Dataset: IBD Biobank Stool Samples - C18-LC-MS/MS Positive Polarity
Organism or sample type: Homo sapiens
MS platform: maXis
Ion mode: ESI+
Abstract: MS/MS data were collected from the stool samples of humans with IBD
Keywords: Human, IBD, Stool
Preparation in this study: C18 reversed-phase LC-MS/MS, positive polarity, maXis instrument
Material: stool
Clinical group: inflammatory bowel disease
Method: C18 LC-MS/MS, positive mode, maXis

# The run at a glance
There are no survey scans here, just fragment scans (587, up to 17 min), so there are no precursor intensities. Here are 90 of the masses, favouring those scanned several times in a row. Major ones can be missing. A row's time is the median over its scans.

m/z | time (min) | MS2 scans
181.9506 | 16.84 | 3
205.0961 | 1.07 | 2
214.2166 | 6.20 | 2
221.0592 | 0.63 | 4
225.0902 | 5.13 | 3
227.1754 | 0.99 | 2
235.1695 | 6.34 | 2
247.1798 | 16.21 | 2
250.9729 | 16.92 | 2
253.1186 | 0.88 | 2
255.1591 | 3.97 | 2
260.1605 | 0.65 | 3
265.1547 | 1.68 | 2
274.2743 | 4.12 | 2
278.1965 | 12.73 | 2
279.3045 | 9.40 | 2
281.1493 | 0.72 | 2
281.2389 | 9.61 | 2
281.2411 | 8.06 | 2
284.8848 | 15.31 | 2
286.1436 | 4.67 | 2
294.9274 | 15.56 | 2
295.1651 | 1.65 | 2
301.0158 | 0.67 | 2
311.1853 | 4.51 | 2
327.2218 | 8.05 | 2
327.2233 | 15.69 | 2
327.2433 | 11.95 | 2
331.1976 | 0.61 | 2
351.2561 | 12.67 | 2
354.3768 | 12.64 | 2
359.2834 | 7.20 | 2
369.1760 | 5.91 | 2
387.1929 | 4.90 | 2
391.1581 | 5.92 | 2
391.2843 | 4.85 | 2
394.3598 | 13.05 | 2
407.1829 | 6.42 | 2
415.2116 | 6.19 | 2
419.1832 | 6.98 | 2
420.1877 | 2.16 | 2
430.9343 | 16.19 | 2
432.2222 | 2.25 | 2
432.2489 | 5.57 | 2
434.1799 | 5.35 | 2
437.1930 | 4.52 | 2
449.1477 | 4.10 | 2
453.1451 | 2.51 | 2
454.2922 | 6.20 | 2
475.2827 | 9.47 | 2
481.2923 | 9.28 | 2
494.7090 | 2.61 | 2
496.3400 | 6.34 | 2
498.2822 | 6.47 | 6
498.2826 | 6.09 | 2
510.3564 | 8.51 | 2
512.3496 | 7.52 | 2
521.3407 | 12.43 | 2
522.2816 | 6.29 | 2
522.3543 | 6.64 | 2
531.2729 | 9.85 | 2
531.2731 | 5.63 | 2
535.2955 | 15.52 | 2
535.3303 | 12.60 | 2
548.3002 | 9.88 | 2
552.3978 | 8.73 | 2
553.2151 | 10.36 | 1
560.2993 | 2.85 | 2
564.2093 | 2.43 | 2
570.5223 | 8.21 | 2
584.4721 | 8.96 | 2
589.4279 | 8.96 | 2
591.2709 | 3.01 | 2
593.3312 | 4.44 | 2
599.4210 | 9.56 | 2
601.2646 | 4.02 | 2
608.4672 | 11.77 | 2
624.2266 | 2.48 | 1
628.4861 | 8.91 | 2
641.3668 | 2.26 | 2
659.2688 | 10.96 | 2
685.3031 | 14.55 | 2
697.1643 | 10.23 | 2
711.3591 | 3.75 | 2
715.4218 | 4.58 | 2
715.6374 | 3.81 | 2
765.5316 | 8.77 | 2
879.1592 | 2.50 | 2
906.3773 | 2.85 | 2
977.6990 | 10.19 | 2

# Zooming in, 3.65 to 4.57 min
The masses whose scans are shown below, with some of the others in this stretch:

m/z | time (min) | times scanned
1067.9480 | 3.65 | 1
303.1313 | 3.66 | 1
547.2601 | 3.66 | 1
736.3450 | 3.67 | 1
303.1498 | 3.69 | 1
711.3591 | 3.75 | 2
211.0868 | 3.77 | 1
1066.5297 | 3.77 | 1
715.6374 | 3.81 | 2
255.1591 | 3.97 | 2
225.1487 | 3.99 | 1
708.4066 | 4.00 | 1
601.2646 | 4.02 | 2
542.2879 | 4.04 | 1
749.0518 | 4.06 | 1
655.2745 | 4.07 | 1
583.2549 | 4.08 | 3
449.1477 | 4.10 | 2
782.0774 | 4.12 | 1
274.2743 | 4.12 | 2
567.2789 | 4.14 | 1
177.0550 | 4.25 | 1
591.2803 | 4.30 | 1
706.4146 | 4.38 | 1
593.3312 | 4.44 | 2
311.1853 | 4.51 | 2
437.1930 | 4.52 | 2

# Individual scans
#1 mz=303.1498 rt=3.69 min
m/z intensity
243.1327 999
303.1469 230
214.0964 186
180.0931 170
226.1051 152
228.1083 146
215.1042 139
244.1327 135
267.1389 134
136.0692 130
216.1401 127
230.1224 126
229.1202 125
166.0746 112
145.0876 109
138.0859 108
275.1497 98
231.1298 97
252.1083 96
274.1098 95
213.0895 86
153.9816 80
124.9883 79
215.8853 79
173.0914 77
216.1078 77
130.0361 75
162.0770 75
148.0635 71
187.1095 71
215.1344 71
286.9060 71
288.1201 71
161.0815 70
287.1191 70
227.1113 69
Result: Tentative composition C17H20FN2O2+. Much of the strong signal is not assigned to this ion.

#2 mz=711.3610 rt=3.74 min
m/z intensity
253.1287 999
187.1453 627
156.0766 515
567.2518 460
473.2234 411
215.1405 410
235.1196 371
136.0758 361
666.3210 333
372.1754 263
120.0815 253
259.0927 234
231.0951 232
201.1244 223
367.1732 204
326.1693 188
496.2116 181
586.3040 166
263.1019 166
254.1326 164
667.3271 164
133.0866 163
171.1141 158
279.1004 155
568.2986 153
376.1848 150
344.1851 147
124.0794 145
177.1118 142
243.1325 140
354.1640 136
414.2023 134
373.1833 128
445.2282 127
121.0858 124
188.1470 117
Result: Fragments with one fitting formula: 136.0758 C8H10NO+, 120.0815 C8H10N+. Possible markers: 136.0758 (tyrosine immonium), 120.0815 (phenylalanine immonium).

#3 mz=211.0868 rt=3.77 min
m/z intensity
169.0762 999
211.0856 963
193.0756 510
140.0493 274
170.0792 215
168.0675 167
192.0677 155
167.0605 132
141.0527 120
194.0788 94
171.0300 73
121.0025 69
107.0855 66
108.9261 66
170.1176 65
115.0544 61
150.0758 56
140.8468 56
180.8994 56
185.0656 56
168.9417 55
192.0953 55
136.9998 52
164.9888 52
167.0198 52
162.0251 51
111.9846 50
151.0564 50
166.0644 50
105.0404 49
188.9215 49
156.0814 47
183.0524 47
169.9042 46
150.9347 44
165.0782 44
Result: Tentative composition C13H11N2O+. This spectrum alone may not be enough to confirm it. Estimated probability 0.67.
Peaks:
  m/z 115.0544 C9H7+ (loss of C4H4N2O)
  m/z 140.0493 C10H6N+ (loss of C3H5NO)
  m/z 156.0814 C11H10N+ (loss of C2HNO)
  m/z 166.0644 C12H8N+ (loss of CH3NO)
  m/z 167.0605 C11H7N2+ (loss of C2H4O)
  m/z 168.0675 C11H8N2+•
  m/z 169.0762 C11H9N2+ (loss of C2H2O)
  m/z 192.0677 C13H8N2+•
  m/z 193.0756 C13H9N2+ (loss of H2O)
  m/z 211.0856 precursor
Ranked candidates for C13H10N2O [M+H]+:
  1-acetyl beta carboline, CC(=O)c1nccc2c1[nH]c1ccccc12 0.18
  other 0.82

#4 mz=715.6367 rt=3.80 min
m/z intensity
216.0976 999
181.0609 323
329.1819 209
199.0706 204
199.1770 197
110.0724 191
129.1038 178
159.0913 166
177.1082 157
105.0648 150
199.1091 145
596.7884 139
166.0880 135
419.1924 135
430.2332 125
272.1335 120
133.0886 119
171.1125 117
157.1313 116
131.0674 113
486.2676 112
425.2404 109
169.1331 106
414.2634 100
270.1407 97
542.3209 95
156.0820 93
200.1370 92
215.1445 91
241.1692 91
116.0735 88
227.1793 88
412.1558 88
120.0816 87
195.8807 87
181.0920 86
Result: Fragments with one fitting formula: 120.0816 C8H10N+, 105.0648 C3H9N2O2+.

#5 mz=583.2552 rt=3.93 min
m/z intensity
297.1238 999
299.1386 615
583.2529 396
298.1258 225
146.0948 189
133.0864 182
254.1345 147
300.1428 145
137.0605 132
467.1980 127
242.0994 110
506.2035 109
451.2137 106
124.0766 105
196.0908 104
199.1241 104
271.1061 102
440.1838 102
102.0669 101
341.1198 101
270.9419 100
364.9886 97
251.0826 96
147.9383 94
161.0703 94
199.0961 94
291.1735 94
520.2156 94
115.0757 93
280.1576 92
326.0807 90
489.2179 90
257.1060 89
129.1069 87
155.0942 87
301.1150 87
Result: C33H35N4O6+; most likely C33H34N4O6 as [M+H]+. No structure assigned. Estimated probability 0.84.
Peaks:
  m/z 115.0757 C6H11O2+
  m/z 146.0948 C10H12N+
  m/z 161.0703 C9H9N2O+
  m/z 196.0908 C5H14N3O5+
  m/z 242.0994 C9H14N4O4+•
  m/z 251.0826 C15H11N2O2+
  m/z 254.1345 C8H20N3O6+
  m/z 257.1060 C18H13N2+
  m/z 271.1061 C15H15N2O3+
  m/z 291.1735 C21H23O+
  m/z 297.1238 C17H17N2O3+
  m/z 299.1386 C17H19N2O3+
  m/z 326.0807 C21H12NO3+
  m/z 341.1198 C26H15N+•
  m/z 440.1838 C28H26NO4+
  m/z 451.2137 C28H27N4O2+
  m/z 489.2179 C32H29N2O3+ (loss of CH6N2O3)
  m/z 506.2035 C31H28N3O4+ (loss of C2H7NO2)
  m/z 583.2529 precursor

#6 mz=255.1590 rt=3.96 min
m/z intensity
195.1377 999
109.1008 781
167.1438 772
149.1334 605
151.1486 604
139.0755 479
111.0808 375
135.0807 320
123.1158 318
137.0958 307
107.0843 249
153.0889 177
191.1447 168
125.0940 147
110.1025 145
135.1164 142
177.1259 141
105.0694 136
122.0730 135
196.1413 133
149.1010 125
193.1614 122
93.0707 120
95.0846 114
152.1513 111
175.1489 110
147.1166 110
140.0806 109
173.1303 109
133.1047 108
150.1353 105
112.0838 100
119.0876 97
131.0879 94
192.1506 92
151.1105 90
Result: C14H23O4+; most likely C14H22O4 as [M+H]+. No structure assigned. Estimated probability 0.88.
Peaks:
  m/z 93.0707 C7H9+
  m/z 95.0846 C7H11+
  m/z 105.0694 C8H9+
  m/z 107.0843 C8H11+
  m/z 109.1008 C8H13+
  m/z 111.0808 C7H11O+
  m/z 122.0730 C8H10O+•
  m/z 123.1158 C9H15+
  m/z 135.0807 C9H11O+
  m/z 135.1164 C10H15+
  m/z 137.0958 C9H13O+
  m/z 139.0755 C8H11O2+
  m/z 147.1166 C11H15+
  m/z 151.1105 C10H15O+
  m/z 151.1486 C11H19+
  m/z 177.1259 C12H17O+ (loss of C2H6O3)
  m/z 195.1377 C12H19O2+ (loss of C2H4O2)

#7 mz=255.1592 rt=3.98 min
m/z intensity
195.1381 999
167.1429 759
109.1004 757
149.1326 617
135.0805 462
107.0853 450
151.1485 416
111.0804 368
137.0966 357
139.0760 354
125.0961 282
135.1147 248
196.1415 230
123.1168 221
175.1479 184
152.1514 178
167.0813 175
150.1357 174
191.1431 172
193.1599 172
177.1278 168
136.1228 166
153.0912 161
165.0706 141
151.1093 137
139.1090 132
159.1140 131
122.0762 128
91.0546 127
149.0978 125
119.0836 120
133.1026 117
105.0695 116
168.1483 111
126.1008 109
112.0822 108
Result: C14H23O4+; most likely C14H22O4 as [M+H]+. No structure assigned. Estimated probability 0.86.
Peaks:
  m/z 91.0546 C7H7+
  m/z 105.0695 C8H9+
  m/z 107.0853 C8H11+
  m/z 109.1004 C8H13+
  m/z 111.0804 C7H11O+
  m/z 123.1168 C9H15+
  m/z 125.0961 C8H13O+
  m/z 135.0805 C9H11O+
  m/z 137.0966 C9H13O+
  m/z 139.0760 C8H11O2+
  m/z 149.1326 C11H17+
  m/z 151.1485 C11H19+
  m/z 153.0912 C9H13O2+
  m/z 167.1429 C11H19O+ (loss of C3H4O3)
  m/z 175.1479 C13H19+ (loss of CH4O4)
  m/z 177.1278 C12H17O+ (loss of C2H6O3)
  m/z 191.1431 C13H19O+ (loss of CH2O2 + H2O)
  m/z 195.1381 C12H19O2+ (loss of C2H4O2)

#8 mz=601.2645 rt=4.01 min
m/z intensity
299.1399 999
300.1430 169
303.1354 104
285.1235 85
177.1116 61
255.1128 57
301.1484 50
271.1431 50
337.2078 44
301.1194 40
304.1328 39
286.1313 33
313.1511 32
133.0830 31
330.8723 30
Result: C33H37N4O7+; most likely C33H36N4O7 as [M+H]+. No structure assigned. Estimated probability 0.90. Class: Tetrapyrroles and derivatives.
Peaks:
  m/z 255.1128 C15H15N2O2+
  m/z 271.1431 C16H19N2O2+
  m/z 285.1235 C16H17N2O3+

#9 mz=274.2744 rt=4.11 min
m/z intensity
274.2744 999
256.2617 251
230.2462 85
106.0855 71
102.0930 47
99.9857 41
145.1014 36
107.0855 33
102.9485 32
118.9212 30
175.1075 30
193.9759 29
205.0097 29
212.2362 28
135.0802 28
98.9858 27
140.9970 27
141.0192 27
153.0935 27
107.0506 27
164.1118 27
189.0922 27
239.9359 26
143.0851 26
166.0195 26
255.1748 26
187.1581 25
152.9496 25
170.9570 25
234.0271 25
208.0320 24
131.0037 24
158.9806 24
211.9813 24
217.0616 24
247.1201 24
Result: Tentative composition C16H36NO2+.

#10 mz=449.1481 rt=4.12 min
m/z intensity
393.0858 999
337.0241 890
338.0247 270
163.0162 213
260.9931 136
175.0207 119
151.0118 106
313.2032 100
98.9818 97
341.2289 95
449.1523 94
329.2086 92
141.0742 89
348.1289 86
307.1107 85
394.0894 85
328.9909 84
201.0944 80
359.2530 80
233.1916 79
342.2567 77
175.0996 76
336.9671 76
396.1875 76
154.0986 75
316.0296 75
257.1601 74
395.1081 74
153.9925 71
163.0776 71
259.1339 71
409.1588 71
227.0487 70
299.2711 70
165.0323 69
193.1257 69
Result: Ranked ion formulas (unconfirmed): C20H25N4O6S+, score 0.11. Losses from the precursor: C4H8 to 393.0858.

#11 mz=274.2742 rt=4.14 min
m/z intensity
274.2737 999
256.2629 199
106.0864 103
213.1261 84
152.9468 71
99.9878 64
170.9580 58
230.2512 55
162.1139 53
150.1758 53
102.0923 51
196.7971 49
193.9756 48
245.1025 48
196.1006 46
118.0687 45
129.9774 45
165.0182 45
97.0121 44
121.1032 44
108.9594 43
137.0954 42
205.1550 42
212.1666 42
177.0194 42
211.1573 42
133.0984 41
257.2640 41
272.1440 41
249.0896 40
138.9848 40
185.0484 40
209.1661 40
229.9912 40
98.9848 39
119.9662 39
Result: Ion formula C16H36NO2+; adduct and structure open.

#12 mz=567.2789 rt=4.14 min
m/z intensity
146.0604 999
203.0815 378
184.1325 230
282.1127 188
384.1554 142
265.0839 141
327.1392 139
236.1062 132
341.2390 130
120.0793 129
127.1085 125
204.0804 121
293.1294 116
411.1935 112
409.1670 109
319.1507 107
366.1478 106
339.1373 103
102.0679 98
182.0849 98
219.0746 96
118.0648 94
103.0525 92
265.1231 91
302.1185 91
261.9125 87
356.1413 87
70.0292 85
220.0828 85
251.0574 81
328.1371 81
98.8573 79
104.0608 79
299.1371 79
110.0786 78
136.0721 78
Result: Fragments with one fitting formula: 118.0648 C8H8N+, 70.0292 C3H4NO+.

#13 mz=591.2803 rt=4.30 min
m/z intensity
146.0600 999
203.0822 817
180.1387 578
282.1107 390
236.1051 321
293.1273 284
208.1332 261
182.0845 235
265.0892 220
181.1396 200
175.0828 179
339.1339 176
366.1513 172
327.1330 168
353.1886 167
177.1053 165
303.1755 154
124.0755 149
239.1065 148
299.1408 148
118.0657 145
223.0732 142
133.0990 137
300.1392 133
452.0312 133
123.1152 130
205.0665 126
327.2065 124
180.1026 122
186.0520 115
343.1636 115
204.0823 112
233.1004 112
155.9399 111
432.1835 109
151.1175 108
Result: Tentative composition C32H39N4O7+. Estimated probability 0.54.
Peaks:
  m/z 118.0657 C8H8N+
  m/z 123.1152 C9H15+
  m/z 124.0755 C7H10NO+
  m/z 146.0600 C9H8NO+
  m/z 151.1175 C4H15N4O2+
  m/z 175.0828 C5H11N4O3+
  m/z 180.1026 C10H14NO2+
  m/z 180.1387 C11H18NO+
  m/z 182.0845 C12H10N2+•
  m/z 203.0822 C11H11N2O2+
  m/z 208.1332 C12H18NO2+
  m/z 233.1004 C10H17O6+
  m/z 236.1051 C16H14NO+
  m/z 239.1065 C16H15O2+
  m/z 282.1107 C17H16NO3+
  m/z 293.1273 C18H17N2O2+
  m/z 299.1408 C22H19O+
  m/z 300.1392 C21H18NO+
  m/z 303.1755 C22H23O+
  m/z 327.1330 C18H19N2O4+
  m/z 327.2065 C20H27N2O2+
  m/z 339.1339 C19H19N2O4+
  m/z 343.1636 C19H23N2O4+
  m/z 353.1886 C26H25O+
  m/z 366.1513 C18H24NO7+
  m/z 432.1835 C29H24N2O2+•

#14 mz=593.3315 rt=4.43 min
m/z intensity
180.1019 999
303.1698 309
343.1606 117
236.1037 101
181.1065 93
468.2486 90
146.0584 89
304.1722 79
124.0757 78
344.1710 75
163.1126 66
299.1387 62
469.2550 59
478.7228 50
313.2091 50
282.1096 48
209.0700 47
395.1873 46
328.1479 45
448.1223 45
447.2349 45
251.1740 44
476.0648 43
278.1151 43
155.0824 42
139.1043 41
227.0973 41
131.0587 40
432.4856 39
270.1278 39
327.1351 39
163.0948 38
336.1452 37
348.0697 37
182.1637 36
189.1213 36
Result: C33H45N4O6+; most likely C33H44N4O6 as [M+H]+. No structure assigned. Estimated probability 0.88.
Peaks:
  m/z 124.0757 C7H10NO+
  m/z 180.1019 C10H14NO2+
  m/z 209.0700 C13H9N2O+
  m/z 227.0973 C5H15N4O6+
  m/z 251.1740 C14H23N2O2+
  m/z 299.1387 C17H19N2O3+
  m/z 303.1698 C17H23N2O3+
  m/z 328.1479 C14H22N3O6+
  m/z 343.1606 C14H23N4O6+
  m/z 469.2550 C28H37O6+
Ranked candidates for C33H44N4O6 [M+H]+:
  Urobilinogen, CCC1=C(C)C(Cc2[nH]c(Cc3[nH]c(CC4NC(=O)C(C)=C4CC)c(C)c3CCC(=O)O)c(CCC(=O)O)c2C)NC1=O 0.46
  CCC1=C(C)C(Cc2[nH]c(Cc3[nH]c(CC4NC(=O)C(CC)=C4C)c(C)c3CCC(=O)O)c(CCC(=O)O)c2C)NC1=O 0.04
  CCC1=C(C)C(Cc2[nH]c(Cc3[nH]c(C=C4NC(=O)C(C)C4CC)c(C)c3CCC(=O)O)c(CCC(=O)O)c2C)NC1=O 0.04
  C=CC1=C(O)NC(Cc2[nH]c(Cc3[nH]c(C=C4NC(=O)C(C)C4CC)c(C)c3CCC(=O)O)c(CCC(=O)O)c2C)C1C 0.03
  other 0.43

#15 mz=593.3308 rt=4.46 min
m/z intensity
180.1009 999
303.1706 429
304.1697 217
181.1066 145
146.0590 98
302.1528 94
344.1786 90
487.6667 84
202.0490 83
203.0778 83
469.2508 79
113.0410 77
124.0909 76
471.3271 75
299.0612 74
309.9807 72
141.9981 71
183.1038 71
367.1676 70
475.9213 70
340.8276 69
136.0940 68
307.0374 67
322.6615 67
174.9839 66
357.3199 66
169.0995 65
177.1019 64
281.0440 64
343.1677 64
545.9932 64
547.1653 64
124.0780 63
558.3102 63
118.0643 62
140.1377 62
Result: C33H45N4O6+; most likely C33H44N4O6 as [M+H]+. No structure assigned. Estimated probability 0.88. Class: Tetrapyrroles and derivatives.
Peaks:
  m/z 118.0643 C8H8N+
  m/z 146.0590 C9H8NO+
  m/z 169.0995 C13H13+
  m/z 177.1019 C10H13N2O+
  m/z 180.1009 C10H14NO2+
  m/z 202.0490 C11H8NO3+
  m/z 203.0778 C6H11N4O4+
  m/z 302.1528 C21H20NO+
  m/z 303.1706 C17H23N2O3+
  m/z 304.1697 C21H22NO+
  m/z 343.1677 C24H23O2+
  m/z 344.1786 C15H26N3O6+
Ranked candidates for C33H44N4O6 [M+H]+:
  Urobilinogen, CCC1=C(C)C(Cc2[nH]c(Cc3[nH]c(CC4NC(=O)C(C)=C4CC)c(C)c3CCC(=O)O)c(CCC(=O)O)c2C)NC1=O 0.46
  CCC1=C(C)C(Cc2[nH]c(Cc3[nH]c(C=C4NC(=O)C(C)C4CC)c(C)c3CCC(=O)O)c(CCC(=O)O)c2C)NC1=O 0.04
  CCC1=C(C)C(Cc2[nH]c(Cc3[nH]c(CC4NC(=O)C(CC)=C4C)c(C)c3CCC(=O)O)c(CCC(=O)O)c2C)NC1=O 0.03
  other 0.47

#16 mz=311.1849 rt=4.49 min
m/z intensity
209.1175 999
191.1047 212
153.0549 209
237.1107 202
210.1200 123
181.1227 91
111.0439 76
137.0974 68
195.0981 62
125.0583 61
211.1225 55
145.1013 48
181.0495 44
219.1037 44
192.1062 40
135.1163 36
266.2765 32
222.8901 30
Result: C17H27O5+; most likely C17H26O5 as [M+H]+. No structure assigned. Estimated probability 0.86.
Peaks:
  m/z 111.0439 C6H7O2+
  m/z 125.0583 C7H9O2+
  m/z 145.1013 C11H13+
  m/z 153.0549 C8H9O3+
  m/z 181.0495 C9H9O4+
  m/z 181.1227 C11H17O2+
  m/z 191.1047 C12H15O2+
  m/z 209.1175 C12H17O3+
  m/z 237.1107 C13H17O4+ (loss of C4H10O)

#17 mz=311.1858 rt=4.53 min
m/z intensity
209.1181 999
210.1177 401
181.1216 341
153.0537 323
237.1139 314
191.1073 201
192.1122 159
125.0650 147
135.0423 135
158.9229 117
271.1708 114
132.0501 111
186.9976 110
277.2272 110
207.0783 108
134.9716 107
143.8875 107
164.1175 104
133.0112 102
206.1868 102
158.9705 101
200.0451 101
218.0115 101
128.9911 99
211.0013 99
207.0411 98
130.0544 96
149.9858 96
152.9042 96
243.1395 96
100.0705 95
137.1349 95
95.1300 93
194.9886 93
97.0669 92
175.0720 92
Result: Ion formula C17H27O5+; adduct and structure open. This scan alone may not settle the call.

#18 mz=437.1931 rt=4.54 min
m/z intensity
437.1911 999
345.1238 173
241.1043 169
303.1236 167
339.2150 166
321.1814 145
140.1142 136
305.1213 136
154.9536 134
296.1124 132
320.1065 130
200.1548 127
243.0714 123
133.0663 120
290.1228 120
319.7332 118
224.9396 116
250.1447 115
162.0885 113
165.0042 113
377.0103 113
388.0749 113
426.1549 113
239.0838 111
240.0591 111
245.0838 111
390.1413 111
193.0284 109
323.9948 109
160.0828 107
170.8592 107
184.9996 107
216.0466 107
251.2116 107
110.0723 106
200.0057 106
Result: Tentative composition C24H30NaO6+. This ion alone may not settle the call. Much of the strong signal is not assigned to this ion.

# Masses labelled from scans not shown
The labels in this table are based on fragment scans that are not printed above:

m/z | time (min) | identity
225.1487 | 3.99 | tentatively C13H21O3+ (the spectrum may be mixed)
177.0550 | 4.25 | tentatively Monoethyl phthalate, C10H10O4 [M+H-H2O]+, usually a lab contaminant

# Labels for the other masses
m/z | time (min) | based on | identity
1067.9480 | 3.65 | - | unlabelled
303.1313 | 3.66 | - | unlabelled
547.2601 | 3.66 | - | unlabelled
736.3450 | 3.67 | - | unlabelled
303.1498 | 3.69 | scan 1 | tentatively C17H20FN2O2+ (the spectrum may be mixed)
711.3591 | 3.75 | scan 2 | unlabelled
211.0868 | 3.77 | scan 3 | tentatively C13H11N2O+
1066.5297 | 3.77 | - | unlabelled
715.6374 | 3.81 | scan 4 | unlabelled
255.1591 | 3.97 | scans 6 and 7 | probably C14H22O4 [M+H]+
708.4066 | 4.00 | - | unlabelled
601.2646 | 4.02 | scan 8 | probably C33H36N4O7 [M+H]+
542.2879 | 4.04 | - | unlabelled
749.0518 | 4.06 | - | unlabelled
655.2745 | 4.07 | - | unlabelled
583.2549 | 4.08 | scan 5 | probably C33H34N4O6 [M+H]+
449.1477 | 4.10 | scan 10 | unlabelled
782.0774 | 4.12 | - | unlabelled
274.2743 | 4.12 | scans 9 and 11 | tentatively C16H36NO2+
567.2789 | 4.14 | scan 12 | unlabelled
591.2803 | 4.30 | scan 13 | tentatively C32H39N4O7+
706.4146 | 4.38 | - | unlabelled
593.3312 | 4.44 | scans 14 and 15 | probably C33H44N4O6 [M+H]+
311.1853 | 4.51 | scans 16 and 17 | probably C17H26O5 [M+H]+
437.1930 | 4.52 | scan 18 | tentatively C24H30NaO6+ (the spectrum may be mixed)